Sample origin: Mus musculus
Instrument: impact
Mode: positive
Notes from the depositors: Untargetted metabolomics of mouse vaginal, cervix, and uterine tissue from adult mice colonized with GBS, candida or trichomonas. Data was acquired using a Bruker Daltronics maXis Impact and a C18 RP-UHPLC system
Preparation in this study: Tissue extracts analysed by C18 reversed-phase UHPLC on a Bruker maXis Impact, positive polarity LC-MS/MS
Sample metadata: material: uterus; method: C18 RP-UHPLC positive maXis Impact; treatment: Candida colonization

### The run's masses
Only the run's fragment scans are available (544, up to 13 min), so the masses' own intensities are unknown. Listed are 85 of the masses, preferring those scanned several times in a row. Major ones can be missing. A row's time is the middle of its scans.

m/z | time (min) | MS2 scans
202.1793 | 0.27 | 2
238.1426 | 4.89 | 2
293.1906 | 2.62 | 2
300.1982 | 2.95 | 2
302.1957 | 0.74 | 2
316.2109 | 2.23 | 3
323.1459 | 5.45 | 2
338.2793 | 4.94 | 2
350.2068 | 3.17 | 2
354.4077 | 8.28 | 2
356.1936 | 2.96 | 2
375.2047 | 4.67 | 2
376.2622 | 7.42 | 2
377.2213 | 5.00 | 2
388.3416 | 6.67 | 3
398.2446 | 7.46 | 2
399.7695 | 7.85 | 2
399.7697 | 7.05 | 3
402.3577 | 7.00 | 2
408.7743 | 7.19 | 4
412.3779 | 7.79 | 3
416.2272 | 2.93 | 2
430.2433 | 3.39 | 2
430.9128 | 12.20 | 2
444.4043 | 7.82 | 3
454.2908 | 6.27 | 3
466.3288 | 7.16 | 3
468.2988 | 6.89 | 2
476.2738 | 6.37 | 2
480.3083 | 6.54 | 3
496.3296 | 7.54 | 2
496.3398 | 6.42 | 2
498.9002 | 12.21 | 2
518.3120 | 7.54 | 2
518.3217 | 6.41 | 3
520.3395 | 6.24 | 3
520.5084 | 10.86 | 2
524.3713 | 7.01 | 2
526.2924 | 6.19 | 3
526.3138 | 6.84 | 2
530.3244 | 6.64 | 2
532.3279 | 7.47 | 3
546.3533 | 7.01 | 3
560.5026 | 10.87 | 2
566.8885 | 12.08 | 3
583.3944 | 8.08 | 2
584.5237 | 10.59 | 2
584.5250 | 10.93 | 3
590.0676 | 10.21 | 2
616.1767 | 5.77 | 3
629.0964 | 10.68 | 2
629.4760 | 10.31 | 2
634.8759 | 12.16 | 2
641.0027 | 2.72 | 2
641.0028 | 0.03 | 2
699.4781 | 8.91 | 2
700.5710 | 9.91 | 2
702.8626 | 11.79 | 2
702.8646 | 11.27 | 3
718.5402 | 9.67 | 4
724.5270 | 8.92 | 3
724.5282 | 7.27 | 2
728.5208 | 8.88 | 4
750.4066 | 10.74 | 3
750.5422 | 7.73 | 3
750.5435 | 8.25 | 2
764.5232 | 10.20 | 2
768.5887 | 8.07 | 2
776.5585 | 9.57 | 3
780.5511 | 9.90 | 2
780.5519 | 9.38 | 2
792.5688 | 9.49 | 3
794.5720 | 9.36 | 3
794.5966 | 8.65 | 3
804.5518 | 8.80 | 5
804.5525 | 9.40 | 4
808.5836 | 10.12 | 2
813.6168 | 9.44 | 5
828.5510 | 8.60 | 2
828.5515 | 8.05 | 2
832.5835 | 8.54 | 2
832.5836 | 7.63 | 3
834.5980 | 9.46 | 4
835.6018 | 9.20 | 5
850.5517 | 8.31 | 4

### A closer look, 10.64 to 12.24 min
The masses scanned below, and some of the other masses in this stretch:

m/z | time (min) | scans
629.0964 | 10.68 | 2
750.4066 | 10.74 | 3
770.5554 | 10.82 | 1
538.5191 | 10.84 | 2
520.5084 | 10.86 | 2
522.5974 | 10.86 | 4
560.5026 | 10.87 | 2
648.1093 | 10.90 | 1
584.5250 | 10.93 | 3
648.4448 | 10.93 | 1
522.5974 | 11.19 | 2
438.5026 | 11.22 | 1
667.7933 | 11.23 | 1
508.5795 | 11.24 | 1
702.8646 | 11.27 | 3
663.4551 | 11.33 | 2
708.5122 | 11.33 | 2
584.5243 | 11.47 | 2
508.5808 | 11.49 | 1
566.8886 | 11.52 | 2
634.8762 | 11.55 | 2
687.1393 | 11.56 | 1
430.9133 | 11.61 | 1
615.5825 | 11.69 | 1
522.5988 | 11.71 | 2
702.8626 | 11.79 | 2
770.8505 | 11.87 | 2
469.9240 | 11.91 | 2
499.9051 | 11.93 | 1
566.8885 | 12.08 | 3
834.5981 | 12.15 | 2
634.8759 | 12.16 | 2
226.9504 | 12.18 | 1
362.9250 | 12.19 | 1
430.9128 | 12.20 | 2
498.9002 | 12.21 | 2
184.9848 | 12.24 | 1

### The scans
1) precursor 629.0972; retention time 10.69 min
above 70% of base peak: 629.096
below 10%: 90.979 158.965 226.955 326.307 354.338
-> Likely inorganic or metal-containing ion. Estimated probability 0.65.

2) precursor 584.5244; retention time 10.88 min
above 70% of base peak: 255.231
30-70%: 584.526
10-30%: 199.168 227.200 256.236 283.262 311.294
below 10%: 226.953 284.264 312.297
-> Ranked ion formulas (unconfirmed): C35H70NO5+ 0.89. If C35H70NO5+: fragments: 311.294 C20H39O2+, 283.262 C18H35O2+, 255.231 C16H31O2+, 227.200 C14H27O2+. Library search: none.

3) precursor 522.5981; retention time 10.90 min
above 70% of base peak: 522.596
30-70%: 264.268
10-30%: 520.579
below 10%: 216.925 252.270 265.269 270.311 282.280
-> Best ion formula, uncertain: C36H76N+.

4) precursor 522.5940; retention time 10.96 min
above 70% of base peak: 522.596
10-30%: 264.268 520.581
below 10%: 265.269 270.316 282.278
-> C36H76N+; most likely C36H75N as [M+H]+. No structure assigned.

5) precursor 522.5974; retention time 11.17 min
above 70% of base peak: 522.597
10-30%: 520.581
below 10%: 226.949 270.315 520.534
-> Composition C36H76N+; not identified further.

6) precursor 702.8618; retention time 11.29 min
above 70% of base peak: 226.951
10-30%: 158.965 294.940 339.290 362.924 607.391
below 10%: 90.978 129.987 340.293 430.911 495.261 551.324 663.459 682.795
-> Likely salt cluster ion. Estimated probability 0.82.

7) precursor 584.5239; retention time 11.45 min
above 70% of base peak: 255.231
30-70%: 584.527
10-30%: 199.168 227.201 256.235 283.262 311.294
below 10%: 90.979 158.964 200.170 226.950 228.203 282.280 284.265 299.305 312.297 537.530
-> Ranked ion formulas (unconfirmed): C35H70NO5+ 0.86. If C35H70NO5+: fragments: 311.294 C20H39O2+, 283.262 C18H35O2+, 282.280 C18H36NO+, 255.231 C16H31O2+, 227.201 C14H27O2+. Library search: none.

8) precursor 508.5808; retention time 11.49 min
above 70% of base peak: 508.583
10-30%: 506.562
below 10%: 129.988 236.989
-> Likely inorganic or metal-containing ion. This scan alone may not settle the call. Estimated probability 0.78.

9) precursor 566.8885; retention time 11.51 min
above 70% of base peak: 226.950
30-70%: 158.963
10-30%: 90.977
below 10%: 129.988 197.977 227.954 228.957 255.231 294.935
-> Likely salt cluster ion. Estimated probability 0.80.

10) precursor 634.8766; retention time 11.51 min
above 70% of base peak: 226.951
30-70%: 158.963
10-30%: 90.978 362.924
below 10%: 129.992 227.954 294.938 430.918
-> Likely salt cluster ion. Estimated probability 0.80.

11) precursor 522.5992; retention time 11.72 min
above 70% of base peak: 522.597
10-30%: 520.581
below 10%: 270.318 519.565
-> Composition C36H76N+; not identified further.

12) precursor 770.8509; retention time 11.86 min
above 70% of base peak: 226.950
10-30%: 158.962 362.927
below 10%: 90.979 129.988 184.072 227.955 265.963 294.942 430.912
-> Likely salt cluster ion. This scan alone may not settle the call. Estimated probability 0.88.

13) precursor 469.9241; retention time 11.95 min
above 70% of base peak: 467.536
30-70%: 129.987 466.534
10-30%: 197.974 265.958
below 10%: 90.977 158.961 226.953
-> Likely inorganic or metal-containing ion. Estimated probability 0.80.

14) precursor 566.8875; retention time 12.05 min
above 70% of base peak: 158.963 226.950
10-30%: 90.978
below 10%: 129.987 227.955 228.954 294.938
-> Likely salt cluster ion. Estimated probability 0.80.

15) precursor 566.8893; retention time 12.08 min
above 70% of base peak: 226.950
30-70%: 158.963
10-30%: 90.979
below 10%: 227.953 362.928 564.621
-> Likely salt cluster ion. Estimated probability 0.80.

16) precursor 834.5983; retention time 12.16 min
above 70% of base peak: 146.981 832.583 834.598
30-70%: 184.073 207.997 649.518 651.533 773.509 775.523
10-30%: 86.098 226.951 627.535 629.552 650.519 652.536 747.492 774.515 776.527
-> Best ion formula, uncertain: C46H86NNaO8P+. Another ion of the same compound would help confirm this. Estimated probability 0.63.
Fragment ions: 146.981: C2H5NaO4P+; 207.997: C3H8NNaO6P+; 629.552: C41H73O4+; 747.492: C41H73NaO8P+; 775.523: C43H77NaO8P+; 834.598: precursor

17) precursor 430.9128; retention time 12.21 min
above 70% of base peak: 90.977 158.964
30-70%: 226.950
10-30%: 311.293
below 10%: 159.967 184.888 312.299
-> Likely salt cluster ion. Estimated probability 0.80.

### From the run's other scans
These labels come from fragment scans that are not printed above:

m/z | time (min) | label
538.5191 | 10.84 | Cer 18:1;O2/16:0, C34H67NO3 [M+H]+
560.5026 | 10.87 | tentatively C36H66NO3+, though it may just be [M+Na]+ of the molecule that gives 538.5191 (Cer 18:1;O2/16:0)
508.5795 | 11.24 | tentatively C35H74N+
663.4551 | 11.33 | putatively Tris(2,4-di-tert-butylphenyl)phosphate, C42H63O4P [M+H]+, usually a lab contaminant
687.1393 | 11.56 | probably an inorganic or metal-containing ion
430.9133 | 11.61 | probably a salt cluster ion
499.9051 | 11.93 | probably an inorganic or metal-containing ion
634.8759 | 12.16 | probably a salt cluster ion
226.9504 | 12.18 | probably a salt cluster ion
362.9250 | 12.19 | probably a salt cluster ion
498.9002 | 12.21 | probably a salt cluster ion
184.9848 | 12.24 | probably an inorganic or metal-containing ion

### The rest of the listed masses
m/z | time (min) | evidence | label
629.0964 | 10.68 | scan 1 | probably an inorganic or metal-containing ion
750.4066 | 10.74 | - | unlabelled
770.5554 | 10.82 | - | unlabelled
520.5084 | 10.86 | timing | probably [M+H-H2O]+ of the molecule that gives 538.5191 (Cer 18:1;O2/16:0)
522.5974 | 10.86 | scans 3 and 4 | probably C36H75N [M+H]+
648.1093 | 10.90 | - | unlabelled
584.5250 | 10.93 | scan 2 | unlabelled
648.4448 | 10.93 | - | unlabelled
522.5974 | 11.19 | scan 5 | probably C36H76N+
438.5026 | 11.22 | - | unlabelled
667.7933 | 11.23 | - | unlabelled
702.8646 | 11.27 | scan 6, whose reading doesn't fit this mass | unlabelled
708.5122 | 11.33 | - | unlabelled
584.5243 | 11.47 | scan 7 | unlabelled
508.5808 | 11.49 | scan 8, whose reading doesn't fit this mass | unlabelled
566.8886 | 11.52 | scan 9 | probably a salt cluster ion
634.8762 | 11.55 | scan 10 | probably a salt cluster ion
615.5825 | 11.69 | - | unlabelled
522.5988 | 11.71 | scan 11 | probably C36H76N+
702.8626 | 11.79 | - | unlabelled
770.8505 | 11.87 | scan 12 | probably a salt cluster ion
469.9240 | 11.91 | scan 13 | probably an inorganic or metal-containing ion
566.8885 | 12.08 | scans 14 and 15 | probably a salt cluster ion
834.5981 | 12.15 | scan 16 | tentatively C46H86NNaO8P+
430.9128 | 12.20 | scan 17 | probably a salt cluster ion

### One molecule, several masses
- At 10.84 min, 2 masses probably come from one molecule, Cer 18:1;O2/16:0 (C34H67NO3): 538.5191 [M+H]+ and 520.5084 [M+H-H2O]+.